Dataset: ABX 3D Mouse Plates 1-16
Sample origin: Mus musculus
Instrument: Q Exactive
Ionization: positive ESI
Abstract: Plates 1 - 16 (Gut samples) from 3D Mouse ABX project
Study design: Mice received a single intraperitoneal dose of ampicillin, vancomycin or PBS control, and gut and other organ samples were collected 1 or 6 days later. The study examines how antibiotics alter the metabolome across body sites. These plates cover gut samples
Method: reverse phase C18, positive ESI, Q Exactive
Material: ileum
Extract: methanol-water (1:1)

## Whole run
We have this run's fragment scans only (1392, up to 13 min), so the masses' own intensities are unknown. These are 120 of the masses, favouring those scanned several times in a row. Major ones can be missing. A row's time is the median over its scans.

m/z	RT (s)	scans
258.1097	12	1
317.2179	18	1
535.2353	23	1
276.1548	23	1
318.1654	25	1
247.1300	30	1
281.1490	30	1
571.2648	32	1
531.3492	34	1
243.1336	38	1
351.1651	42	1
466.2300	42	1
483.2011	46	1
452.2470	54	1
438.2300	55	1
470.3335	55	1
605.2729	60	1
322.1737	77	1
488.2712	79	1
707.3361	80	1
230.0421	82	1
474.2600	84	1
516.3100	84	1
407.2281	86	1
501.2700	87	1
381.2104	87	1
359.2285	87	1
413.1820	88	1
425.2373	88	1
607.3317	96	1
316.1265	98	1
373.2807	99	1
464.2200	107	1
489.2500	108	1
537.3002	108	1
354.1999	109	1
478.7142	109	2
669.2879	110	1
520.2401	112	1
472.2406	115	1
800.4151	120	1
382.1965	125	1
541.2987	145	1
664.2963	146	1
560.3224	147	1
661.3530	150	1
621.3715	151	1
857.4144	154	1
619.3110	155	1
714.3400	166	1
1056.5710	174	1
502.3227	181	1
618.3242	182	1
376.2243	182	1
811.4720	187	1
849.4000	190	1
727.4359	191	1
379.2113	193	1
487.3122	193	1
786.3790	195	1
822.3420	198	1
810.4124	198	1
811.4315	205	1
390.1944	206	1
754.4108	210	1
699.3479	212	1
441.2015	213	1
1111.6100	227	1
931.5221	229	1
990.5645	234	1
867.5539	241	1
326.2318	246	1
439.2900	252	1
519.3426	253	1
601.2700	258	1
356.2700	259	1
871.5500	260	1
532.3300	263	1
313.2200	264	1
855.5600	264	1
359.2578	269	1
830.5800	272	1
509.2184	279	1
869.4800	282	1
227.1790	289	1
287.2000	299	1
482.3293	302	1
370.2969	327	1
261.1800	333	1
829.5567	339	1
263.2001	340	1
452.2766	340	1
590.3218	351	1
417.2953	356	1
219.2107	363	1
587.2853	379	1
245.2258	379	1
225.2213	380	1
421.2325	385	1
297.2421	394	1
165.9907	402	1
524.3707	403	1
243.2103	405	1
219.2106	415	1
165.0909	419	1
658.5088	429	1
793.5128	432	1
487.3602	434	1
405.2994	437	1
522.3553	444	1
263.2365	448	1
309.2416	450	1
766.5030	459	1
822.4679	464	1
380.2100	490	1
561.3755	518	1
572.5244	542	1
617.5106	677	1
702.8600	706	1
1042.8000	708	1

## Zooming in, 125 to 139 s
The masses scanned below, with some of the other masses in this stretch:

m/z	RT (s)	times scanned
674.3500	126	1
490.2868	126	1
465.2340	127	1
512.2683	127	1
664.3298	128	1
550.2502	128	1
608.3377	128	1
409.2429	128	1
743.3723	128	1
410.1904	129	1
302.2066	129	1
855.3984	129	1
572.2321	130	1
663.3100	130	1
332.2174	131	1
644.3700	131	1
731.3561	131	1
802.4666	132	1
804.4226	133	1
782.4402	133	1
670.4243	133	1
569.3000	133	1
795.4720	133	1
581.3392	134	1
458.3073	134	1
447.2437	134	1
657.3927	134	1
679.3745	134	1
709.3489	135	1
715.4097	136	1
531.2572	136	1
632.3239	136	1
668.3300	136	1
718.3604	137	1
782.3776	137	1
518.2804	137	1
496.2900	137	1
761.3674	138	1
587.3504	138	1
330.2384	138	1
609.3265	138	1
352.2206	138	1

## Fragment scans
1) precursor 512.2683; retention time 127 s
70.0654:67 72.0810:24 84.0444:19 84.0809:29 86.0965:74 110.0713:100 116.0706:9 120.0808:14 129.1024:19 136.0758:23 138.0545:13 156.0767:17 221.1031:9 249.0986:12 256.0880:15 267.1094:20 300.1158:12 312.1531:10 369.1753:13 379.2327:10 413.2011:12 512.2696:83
Best ion formula, uncertain: C21H39N5NaO8+. Confidence 0.69.
Peaks:
  70.0654 = C4H8N+
  72.0810 = C4H10N+
  84.0444 = C4H6NO+
  84.0809 = C5H10N+
  86.0965 = C5H12N+
  110.0713 = C5H8N3+
  116.0706 = C5H10NO2+
  120.0808 = C8H10N+
  136.0758 = C8H10NO+
  138.0545 = C7H8NO2+
  156.0767 = C6H10N3O2+
  221.1031 = C10H13N4O2+
  249.0986 = C11H13N4O3+
  312.1531 = C12H23N3NaO5+
  369.1753 = C14H26N4NaO6+
  413.2011 = C16H30N4NaO7+ loss of C5H9NO
  512.2696 = C21H39N5NaO8+ (precursor)

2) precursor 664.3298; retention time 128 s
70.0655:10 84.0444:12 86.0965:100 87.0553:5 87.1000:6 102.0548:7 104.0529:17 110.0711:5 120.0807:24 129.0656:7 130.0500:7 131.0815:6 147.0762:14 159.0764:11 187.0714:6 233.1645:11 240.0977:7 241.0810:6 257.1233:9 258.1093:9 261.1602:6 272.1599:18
Low-mass fragments fit 159.0764 C6H11N2O3+, 147.0762 C5H11N2O3+, 131.0815 C5H11N2O2+, 130.0500 C5H8NO3+, 129.0656 C5H9N2O2+, 120.0807 C8H10N+, 110.0711 C5H8N3+, 102.0548 C4H8NO2+, 87.0553 C3H7N2O+, 86.0965 C5H12N+, 84.0444 C4H6NO+, 70.0655 C4H8N+. Often a marker: 120.0807 (phenylalanine immonium), 86.0965 (leucine or isoleucine immonium); isomers are possible. Candidate ion formulas, none certain: C29H50N3O14+, score 0.09.

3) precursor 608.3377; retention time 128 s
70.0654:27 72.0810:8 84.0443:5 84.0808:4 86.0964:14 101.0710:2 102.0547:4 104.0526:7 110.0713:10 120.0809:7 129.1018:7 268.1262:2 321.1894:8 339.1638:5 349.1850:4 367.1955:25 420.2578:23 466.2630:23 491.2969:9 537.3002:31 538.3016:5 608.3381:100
Likely formula C26H47N7O8 ([M+Na]+, ion C26H47N7NaO8+). Confidence 0.71.
Peaks:
  70.0654 = C4H8N+
  72.0810 = C4H10N+
  84.0443 = C4H6NO+
  84.0808 = C5H10N+
  86.0964 = C5H12N+
  101.0710 = C4H9N2O+
  102.0547 = C4H8NO2+
  110.0713 = C5H8N3+
  120.0809 = C8H10N+
  339.1638 = C13H24N4NaO5+
  367.1955 = C15H28N4NaO5+
  537.3002 = C23H42N6NaO7+ loss of C3H5NO
  608.3381 = C26H47N7NaO8+ (precursor)

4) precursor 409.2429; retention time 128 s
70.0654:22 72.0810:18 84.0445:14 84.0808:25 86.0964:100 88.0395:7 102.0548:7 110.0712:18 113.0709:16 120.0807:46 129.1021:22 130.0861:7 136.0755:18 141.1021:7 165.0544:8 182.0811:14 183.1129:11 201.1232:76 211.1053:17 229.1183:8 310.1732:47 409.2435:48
Low-mass fragments fit 141.1021 C7H13N2O+, 136.0755 C8H10NO+, 130.0861 C6H12NO2+, 120.0807 C8H10N+, 113.0709 C5H9N2O+, 110.0712 C5H8N3+, 102.0548 C4H8NO2+, 88.0395 C3H6NO2+, 86.0964 C5H12N+, 84.0808 C5H10N+, 84.0445 C4H6NO+, 72.0810 C4H10N+, 70.0654 C4H8N+. Often a marker: 136.0755 (tyrosine immonium), 120.0807 (phenylalanine immonium), 110.0712 (histidine immonium); isomers are possible.

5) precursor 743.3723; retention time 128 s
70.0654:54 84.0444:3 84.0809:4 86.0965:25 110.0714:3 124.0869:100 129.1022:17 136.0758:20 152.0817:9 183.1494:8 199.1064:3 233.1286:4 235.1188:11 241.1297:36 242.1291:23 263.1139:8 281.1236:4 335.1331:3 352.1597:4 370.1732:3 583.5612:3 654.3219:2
Low-mass fragments fit 152.0817 C7H10N3O+, 136.0758 C8H10NO+, 124.0869 C6H10N3+, 86.0965 C5H12N+, 70.0654 C4H8N+. Often a marker: 136.0758 (tyrosine immonium), 86.0965 (leucine or isoleucine immonium), 70.0654 (proline immonium); isomers are possible.

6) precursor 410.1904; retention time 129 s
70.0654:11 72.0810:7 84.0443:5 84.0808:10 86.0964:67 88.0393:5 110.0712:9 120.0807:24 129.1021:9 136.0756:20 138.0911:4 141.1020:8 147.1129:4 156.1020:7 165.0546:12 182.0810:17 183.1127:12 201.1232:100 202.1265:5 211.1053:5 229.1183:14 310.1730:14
[M+H]+ of C19H27N3O7; a weak lead is Asp-Ile-Tyr, CCC(C)C(NC(=O)C(N)CC(=O)O)C(=O)NC(Cc1ccc(O)cc1)C(=O)O or something close to it. Confidence 0.52. Likely class: Polypeptides.
Peaks:
  70.0654 = C4H8N+
  72.0810 = C4H10N+
  84.0443 = C4H6NO+
  84.0808 = C5H10N+
  86.0964 = C5H12N+
  88.0393 = C3H6NO2+
  110.0712 = C5H8N3+
  120.0807 = C8H10N+
  136.0756 = C8H10NO+
  141.1020 = C7H13N2O+
  156.1020 = C8H14NO2+
  165.0546 = C9H9O3+
  182.0810 = C9H12NO3+
  183.1127 = C9H15N2O2+
  201.1232 = C9H17N2O3+
  229.1183 = C10H17N2O4+
Candidates for C19H27N3O7 [M+H]+, with the chance of each:
  Asp-Ile-Tyr, CCC(C)C(NC(=O)C(N)CC(=O)O)C(=O)NC(Cc1ccc(O)cc1)C(=O)O: 32%
  Asp-Leu-Tyr, CC(C)CC(NC(=O)C(N)CC(=O)O)C(=O)NC(Cc1ccc(O)cc1)C(=O)O: 8%
  something else: 60%

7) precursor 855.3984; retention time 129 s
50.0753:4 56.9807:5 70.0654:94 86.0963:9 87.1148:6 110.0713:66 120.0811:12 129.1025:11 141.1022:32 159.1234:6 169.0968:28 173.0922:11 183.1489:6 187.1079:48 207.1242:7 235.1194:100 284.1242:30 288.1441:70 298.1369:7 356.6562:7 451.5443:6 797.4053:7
Low-mass fragments fit 173.0922 C7H13N2O3+, 169.0968 C8H13N2O2+, 159.1234 C6H15N4O+, 141.1022 C7H13N2O+, 120.0811 C8H10N+, 110.0713 C5H8N3+, 86.0963 C5H12N+, 70.0654 C4H8N+. Often a marker: 110.0713 (histidine immonium), 70.0654 (proline immonium); isomers are possible.

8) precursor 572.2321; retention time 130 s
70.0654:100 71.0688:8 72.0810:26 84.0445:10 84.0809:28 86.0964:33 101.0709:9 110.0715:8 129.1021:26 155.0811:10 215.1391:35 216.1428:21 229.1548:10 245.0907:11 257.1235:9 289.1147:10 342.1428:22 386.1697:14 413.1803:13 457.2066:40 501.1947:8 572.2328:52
Best ion formula, uncertain: C25H35N5NaO9+. Confidence 0.66.
Peaks:
  70.0654 = C4H8N+
  72.0810 = C4H10N+
  84.0445 = C4H6NO+
  84.0809 = C5H10N+
  86.0964 = C5H12N+
  101.0709 = C4H9N2O+
  110.0715 = C5H8N3+
  155.0811 = C7H11N2O2+
  215.1391 = C10H19N2O3+
  216.1428 = C6H19N5NaO2+
  229.1548 = C11H21N2O3+
  245.0907 = C11H11N5O2+•
  342.1428 = C16H21N3NaO4+
  501.1947 = C22H30N4NaO8+ loss of C3H5NO
  572.2328 = C25H35N5NaO9+ (precursor)

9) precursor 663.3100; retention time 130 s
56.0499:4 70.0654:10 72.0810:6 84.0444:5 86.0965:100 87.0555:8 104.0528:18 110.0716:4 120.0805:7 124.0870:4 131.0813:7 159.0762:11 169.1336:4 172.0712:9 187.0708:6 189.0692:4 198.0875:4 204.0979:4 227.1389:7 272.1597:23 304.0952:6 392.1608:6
Low-mass fragments fit 172.0712 C6H10N3O3+, 159.0762 C6H11N2O3+, 131.0813 C5H11N2O2+, 120.0805 C8H10N+, 87.0555 C3H7N2O+, 86.0965 C5H12N+, 84.0444 C4H6NO+, 72.0810 C4H10N+, 70.0654 C4H8N+. Often a marker: 86.0965 (leucine or isoleucine immonium); isomers are possible.

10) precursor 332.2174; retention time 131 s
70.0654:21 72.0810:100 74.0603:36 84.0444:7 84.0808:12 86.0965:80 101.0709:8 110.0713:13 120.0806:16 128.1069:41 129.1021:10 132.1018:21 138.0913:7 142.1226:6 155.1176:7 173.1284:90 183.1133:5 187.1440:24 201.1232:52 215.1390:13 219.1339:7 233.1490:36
Likely formula C15H29N3O5 ([M+H]+, ion C15H30N3O5+). Confidence 0.98. Likely class: Polypeptides.
Peaks:
  70.0654 = C4H8N+
  72.0810 = C4H10N+
  74.0603 = C3H8NO+
  84.0444 = C4H6NO+
  84.0808 = C5H10N+
  86.0965 = C5H12N+
  101.0709 = C4H9N2O+
  110.0713 = C5H8N3+
  120.0806 = C8H10N+
  128.1069 = C7H14NO+
  132.1018 = C6H14NO2+
  138.0913 = C8H12NO+
  142.1226 = C8H16NO+
  155.1176 = C8H15N2O+
  173.1284 = C8H17N2O2+
  183.1133 = C9H15N2O2+
  187.1440 = C9H19N2O2+
  201.1232 = C9H17N2O3+
  215.1390 = C10H19N2O3+
  219.1339 = C9H19N2O4+
  233.1490 = C10H21N2O4+ loss of C5H9NO
Candidates for C15H29N3O5 [M+H]+, with the chance of each:
  Leu-Thr-Val, CC(C)CC(N)C(=O)NC(C(=O)NC(C(=O)O)C(C)C)C(C)O: 7%
  Val-Thr-Leu, CC(C)CC(NC(=O)C(NC(=O)C(N)C(C)C)C(C)O)C(=O)O: 7%
  something else: 86%

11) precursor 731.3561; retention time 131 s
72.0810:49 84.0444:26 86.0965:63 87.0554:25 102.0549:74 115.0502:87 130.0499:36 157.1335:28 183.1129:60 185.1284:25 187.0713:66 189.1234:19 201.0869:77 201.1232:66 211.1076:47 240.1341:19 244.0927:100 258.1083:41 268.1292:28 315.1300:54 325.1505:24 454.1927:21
Likely formula C30H50N8O13 ([M+H]+, ion C30H51N8O13+). Confidence 0.84. Likely class: Polypeptides.
Peaks:
  72.0810 = C4H10N+
  84.0444 = C4H6NO+
  86.0965 = C5H12N+
  87.0554 = C3H7N2O+
  102.0549 = C4H8NO2+
  115.0502 = C4H7N2O2+
  130.0499 = C5H8NO3+
  157.1335 = C8H17N2O+
  183.1129 = C9H15N2O2+
  185.1284 = C9H17N2O2+
  187.0713 = C7H11N2O4+
  189.1234 = C8H17N2O3+
  201.0869 = C8H13N2O4+
  201.1232 = C9H17N2O3+
  211.1076 = C10H15N2O3+
  240.1341 = C11H18N3O3+
  244.0927 = C9H14N3O5+
  258.1083 = C10H16N3O5+
  268.1292 = C12H18N3O4+

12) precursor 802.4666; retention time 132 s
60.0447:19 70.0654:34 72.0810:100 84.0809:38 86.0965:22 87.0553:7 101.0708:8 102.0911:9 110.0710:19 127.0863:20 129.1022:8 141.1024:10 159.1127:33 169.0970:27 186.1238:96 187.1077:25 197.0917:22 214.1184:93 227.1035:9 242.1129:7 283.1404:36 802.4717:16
Low-mass fragments fit 169.0970 C8H13N2O2+, 159.1127 C7H15N2O2+, 141.1024 C7H13N2O+, 127.0863 C6H11N2O+, 110.0710 C5H8N3+, 102.0911 C5H12NO+, 101.0708 C4H9N2O+, 87.0553 C3H7N2O+, 86.0965 C5H12N+, 84.0809 C5H10N+, 72.0810 C4H10N+, 70.0654 C4H8N+, 60.0447 C2H6NO+. Often a marker: 110.0710 (histidine immonium), 86.0965 (leucine or isoleucine immonium), 84.0809 (lysine or pipecolate immonium); isomers are possible.

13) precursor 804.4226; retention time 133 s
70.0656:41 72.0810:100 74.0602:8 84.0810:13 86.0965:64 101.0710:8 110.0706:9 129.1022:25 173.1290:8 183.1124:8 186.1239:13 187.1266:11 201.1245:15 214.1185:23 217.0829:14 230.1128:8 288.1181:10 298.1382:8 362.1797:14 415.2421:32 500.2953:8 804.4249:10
Best ion formula, uncertain: C35H59N9NaO11+. Another ion of the same compound would help confirm this. Confidence 0.76.
Peaks:
  70.0656 = C4H8N+
  72.0810 = C4H10N+
  74.0602 = C3H8NO+
  84.0810 = C5H10N+
  86.0965 = C5H12N+
  101.0710 = C4H9N2O+
  110.0706 = C5H8N3+
  173.1290 = C8H17N2O2+
  183.1124 = C9H15N2O2+
  186.1239 = C8H16N3O2+
  201.1245 = C12H18NaO+
  214.1185 = C9H16N3O3+
  804.4249 = C35H59N9NaO11+ (precursor)

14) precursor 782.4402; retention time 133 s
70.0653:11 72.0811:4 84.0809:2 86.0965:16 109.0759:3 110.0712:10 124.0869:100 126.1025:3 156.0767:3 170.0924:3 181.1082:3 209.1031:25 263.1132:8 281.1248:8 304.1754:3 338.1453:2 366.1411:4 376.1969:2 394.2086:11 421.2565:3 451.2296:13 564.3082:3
Best ion formula, uncertain: C35H60N9O11+. Confidence 0.77.
Peaks:
  70.0653 = C4H8N+
  86.0965 = C5H12N+
  110.0712 = C5H8N3+
  124.0869 = C6H10N3+
  209.1031 = C9H13N4O2+

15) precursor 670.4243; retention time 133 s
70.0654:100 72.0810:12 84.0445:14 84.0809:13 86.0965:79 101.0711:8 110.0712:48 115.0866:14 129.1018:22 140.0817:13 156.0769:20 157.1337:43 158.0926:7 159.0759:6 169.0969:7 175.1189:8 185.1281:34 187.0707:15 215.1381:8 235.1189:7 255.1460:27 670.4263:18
Likely formula C30H55N9O8 ([M+H]+, ion C30H56N9O8+). Confidence 0.72.
Peaks:
  70.0654 = C4H8N+
  72.0810 = C4H10N+
  84.0445 = C4H6NO+
  84.0809 = C5H10N+
  86.0965 = C5H12N+
  101.0711 = C4H9N2O+
  110.0712 = C5H8N3+
  115.0866 = C5H11N2O+
  140.0817 = C6H10N3O+
  156.0769 = C6H10N3O2+
  157.1337 = C8H17N2O+
  158.0926 = C6H12N3O2+
  159.0759 = C6H11N2O3+
  169.0969 = C8H13N2O2+
  175.1189 = C6H15N4O2+
  185.1281 = C9H17N2O2+
  187.0707 = C7H11N2O4+
  215.1381 = C10H19N2O3+
  235.1189 = C11H15N4O2+
  255.1460 = C11H19N4O3+
  670.4263 = C30H56N9O8+ (precursor)

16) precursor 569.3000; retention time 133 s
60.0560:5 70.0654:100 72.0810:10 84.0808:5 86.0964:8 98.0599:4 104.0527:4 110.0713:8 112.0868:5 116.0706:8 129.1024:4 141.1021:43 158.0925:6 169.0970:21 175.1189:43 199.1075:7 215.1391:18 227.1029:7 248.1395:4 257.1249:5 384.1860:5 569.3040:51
Low-mass fragments fit 169.0970 C8H13N2O2+, 158.0925 C6H12N3O2+, 141.1021 C7H13N2O+, 116.0706 C5H10NO2+, 112.0868 C5H10N3+, 110.0713 C5H8N3+, 86.0964 C5H12N+, 72.0810 C4H10N+, 70.0654 C4H8N+. Often a marker: 70.0654 (proline immonium); isomers are possible.

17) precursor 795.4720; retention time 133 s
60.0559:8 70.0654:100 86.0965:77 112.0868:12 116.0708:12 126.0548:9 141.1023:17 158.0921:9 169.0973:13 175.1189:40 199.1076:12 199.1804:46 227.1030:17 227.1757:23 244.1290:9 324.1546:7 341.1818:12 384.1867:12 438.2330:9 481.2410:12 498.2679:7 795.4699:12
Best ion formula, uncertain: C36H63N10O10+. Another ion of the same compound would help confirm this. Confidence 0.68.
Peaks:
  70.0654 = C4H8N+
  86.0965 = C5H12N+
  112.0868 = C5H10N3+
  116.0708 = C5H10NO2+
  126.0548 = C6H8NO2+
  141.1023 = C7H13N2O+
  158.0921 = C6H12N3O2+
  169.0973 = C8H13N2O2+
  175.1189 = C6H15N4O2+
  199.1076 = C9H15N2O3+
  199.1804 = C11H23N2O+
  227.1757 = C12H23N2O2+
  244.1290 = C10H18N3O4+
  324.1546 = C15H22N3O5+
  481.2410 = C21H33N6O7+
  795.4699 = C36H63N10O10+ (precursor)

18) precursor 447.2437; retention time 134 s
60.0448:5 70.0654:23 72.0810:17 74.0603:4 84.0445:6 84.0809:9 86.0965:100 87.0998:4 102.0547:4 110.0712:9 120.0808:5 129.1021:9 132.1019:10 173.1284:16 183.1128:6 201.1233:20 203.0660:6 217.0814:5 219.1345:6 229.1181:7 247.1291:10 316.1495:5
Likely formula C19H34N4O8 ([M+H]+, ion C19H35N4O8+). Confidence 0.94. Likely class: Polypeptides.
Peaks:
  60.0448 = C2H6NO+
  70.0654 = C4H8N+
  72.0810 = C4H10N+
  84.0445 = C4H6NO+
  84.0809 = C5H10N+
  86.0965 = C5H12N+
  110.0712 = C5H8N3+
  120.0808 = C8H10N+
  132.1019 = C6H14NO2+
  173.1284 = C8H17N2O2+
  183.1128 = C9H15N2O2+
  201.1233 = C9H17N2O3+
  203.0660 = C7H11N2O5+
  217.0814 = C8H13N2O5+
  219.1345 = C9H19N2O4+
  229.1181 = C10H17N2O4+
  247.1291 = C10H19N2O5+
  316.1495 = C13H22N3O6+
Candidates for C19H34N4O8 [M+H]+, with the chance of each:
  CCC(C)C(NC(=O)C(CO)NC(=O)C(CC(=O)O)NC(=O)C(N)CC(C)C)C(=O)O (in silico): 8%
  CC(C)CC(N)C(=O)NC(CC(=O)O)C(=O)NC(CO)C(=O)NC(CC(C)C)C(=O)O (in silico): 4%
  something else: 88%

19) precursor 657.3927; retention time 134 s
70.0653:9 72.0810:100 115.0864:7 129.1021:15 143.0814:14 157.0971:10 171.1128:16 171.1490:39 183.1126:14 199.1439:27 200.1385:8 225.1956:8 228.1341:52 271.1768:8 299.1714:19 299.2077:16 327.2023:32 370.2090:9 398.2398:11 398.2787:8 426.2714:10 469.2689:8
Low-mass fragments fit 171.1490 C9H19N2O+, 171.1128 C8H15N2O2+, 157.0971 C7H13N2O2+, 143.0814 C6H11N2O2+, 115.0864 C5H11N2O+, 72.0810 C4H10N+, 70.0653 C4H8N+.

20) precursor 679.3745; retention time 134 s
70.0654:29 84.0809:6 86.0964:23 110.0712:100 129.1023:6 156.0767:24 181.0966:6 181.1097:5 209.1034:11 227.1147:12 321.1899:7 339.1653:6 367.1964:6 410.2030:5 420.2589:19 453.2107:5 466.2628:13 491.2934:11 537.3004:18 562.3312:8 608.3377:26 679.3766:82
Low-mass fragments fit 156.0767 C6H10N3O2+, 110.0712 C5H8N3+, 86.0964 C5H12N+, 84.0809 C5H10N+, 70.0654 C4H8N+. Often a marker: 110.0712 (histidine immonium), 86.0964 (leucine or isoleucine immonium), 70.0654 (proline immonium); isomers are possible.

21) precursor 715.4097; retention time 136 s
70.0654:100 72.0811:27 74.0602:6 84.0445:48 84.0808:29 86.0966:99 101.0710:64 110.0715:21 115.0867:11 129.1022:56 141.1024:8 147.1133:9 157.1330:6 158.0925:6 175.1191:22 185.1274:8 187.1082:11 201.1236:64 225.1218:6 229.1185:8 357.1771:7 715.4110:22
Likely formula C30H54N10O10 ([M+H]+, ion C30H55N10O10+). Confidence 0.94. Likely class: Polypeptides.
Peaks:
  70.0654 = C4H8N+
  72.0811 = C4H10N+
  74.0602 = C3H8NO+
  84.0445 = C4H6NO+
  84.0808 = C5H10N+
  86.0966 = C5H12N+
  101.0710 = C4H9N2O+
  110.0715 = C5H8N3+
  115.0867 = C5H11N2O+
  141.1024 = C7H13N2O+
  147.1133 = C6H15N2O2+
  157.1330 = C8H17N2O+
  158.0925 = C6H12N3O2+
  175.1191 = C6H15N4O2+
  187.1082 = C8H15N2O3+
  201.1236 = C9H17N2O3+
  229.1185 = C10H17N2O4+
  715.4110 = C30H55N10O10+ (precursor)

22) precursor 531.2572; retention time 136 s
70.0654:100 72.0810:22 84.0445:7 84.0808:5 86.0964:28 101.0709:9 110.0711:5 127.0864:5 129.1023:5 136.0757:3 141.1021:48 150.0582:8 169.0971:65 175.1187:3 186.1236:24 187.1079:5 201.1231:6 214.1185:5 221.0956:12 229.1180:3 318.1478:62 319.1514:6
Best ion formula, uncertain: C22H39N6O7S+. Confidence 0.70.
Peaks:
  70.0654 = C4H8N+
  72.0810 = C4H10N+
  84.0445 = C4H6NO+
  84.0808 = C5H10N+
  86.0964 = C5H12N+
  101.0709 = C4H9N2O+
  110.0711 = C5H8N3+
  127.0864 = C6H11N2O+
  141.1021 = C7H13N2O+
  150.0582 = C5H12NO2S+
  169.0971 = C8H13N2O2+
  186.1236 = C8H16N3O2+
  187.1079 = C8H15N2O3+
  201.1231 = C9H17N2O3+
  214.1185 = C9H16N3O3+
Candidates for C22H38N6O7S [M+H]+, with the chance of each:
  CSCCC(NC(=O)C(C)NC(=O)C1CCCN1C(=O)C(NC(=O)C(N)CC(N)=O)C(C)C)C(=O)O (in silico): 17%
  something else: 83%

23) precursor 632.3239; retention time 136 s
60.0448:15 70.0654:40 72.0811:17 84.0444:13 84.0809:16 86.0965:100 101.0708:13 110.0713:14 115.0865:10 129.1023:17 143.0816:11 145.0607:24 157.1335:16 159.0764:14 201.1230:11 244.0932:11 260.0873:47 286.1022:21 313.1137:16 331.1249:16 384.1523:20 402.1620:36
Likely formula C26H45N7O11 ([M+H]+, ion C26H46N7O11+). Confidence 0.73.
Peaks:
  60.0448 = C2H6NO+
  70.0654 = C4H8N+
  72.0811 = C4H10N+
  84.0444 = C4H6NO+
  84.0809 = C5H10N+
  86.0965 = C5H12N+
  101.0708 = C4H9N2O+
  110.0713 = C5H8N3+
  115.0865 = C5H11N2O+
  143.0816 = C6H11N2O2+
  145.0607 = C5H9N2O3+
  157.1335 = C8H17N2O+
  159.0764 = C6H11N2O3+
  201.1230 = C9H17N2O3+
  260.0873 = C9H14N3O6+
  331.1249 = C12H19N4O7+
  384.1523 = C15H22N5O7+
  402.1620 = C15H24N5O8+

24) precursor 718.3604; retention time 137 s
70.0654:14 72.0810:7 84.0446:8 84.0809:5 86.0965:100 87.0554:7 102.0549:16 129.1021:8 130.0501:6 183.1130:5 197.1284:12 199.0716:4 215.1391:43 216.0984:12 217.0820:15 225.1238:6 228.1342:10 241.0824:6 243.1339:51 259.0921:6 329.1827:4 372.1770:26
Best ion formula, uncertain: C30H52N7O13+. Confidence 0.65.
Peaks:
  70.0654 = C4H8N+
  72.0810 = C4H10N+
  84.0446 = C4H6NO+
  84.0809 = C5H10N+
  86.0965 = C5H12N+
  87.0554 = C3H7N2O+
  102.0549 = C4H8NO2+
  130.0501 = C5H8NO3+
  183.1130 = C9H15N2O2+
  197.1284 = C10H17N2O2+
  199.0716 = C8H11N2O4+
  215.1391 = C10H19N2O3+
  217.0820 = C8H13N2O5+
  225.1238 = C11H17N2O3+
  228.1342 = C10H18N3O3+
  243.1339 = C11H19N2O4+
  259.0921 = C10H15N2O6+
  329.1827 = C14H25N4O5+

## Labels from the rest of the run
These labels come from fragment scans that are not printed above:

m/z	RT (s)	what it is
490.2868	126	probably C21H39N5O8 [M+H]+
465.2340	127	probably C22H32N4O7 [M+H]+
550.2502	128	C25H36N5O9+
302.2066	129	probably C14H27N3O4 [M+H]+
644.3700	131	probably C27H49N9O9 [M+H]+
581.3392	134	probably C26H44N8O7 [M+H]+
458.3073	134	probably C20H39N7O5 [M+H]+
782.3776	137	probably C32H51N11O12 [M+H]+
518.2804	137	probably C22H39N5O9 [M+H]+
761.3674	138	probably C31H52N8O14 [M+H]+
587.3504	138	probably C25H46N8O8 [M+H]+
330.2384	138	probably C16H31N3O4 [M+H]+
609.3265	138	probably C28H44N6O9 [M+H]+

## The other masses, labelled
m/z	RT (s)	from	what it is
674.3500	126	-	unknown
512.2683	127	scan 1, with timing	probably [M+Na]+ of the molecule that gives 490.2868 (C21H39N5O8)
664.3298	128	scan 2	unknown
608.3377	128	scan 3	probably C26H47N7O8 [M+Na]+
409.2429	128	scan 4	unknown
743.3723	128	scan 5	unknown
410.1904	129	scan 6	tentatively Asp-Ile-Tyr or an isomer, C19H27N3O7 [M+H]+
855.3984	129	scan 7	unknown
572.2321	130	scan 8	tentatively C25H35N5NaO9+
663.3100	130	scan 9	unknown
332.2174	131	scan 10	probably C15H29N3O5 [M+H]+
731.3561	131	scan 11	probably C30H50N8O13 [M+H]+
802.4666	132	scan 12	unknown
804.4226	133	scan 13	tentatively C35H59N9NaO11+
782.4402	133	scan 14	tentatively C35H60N9O11+
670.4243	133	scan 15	probably C30H55N9O8 [M+H]+
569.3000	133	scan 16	unknown
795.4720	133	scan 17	tentatively C36H63N10O10+
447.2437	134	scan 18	probably C19H34N4O8 [M+H]+
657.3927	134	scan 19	unknown
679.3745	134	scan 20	unknown
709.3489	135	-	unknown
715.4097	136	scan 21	probably C30H54N10O10 [M+H]+
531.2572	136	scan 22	tentatively C22H39N6O7S+
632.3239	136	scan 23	probably C26H45N7O11 [M+H]+
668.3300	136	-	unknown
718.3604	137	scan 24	tentatively C30H52N7O13+
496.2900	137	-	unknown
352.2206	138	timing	probably [M+Na]+ of the molecule that gives 330.2384 (C16H31N3O4)

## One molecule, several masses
- At 126 s, 2 masses probably come from one molecule, C21H39N5O8: 490.2868 [M+H]+ and 512.2683 [M+Na]+.
- At 138 s, 2 masses probably come from one molecule, C16H31N3O4: 330.2384 [M+H]+ and 352.2206 [M+Na]+.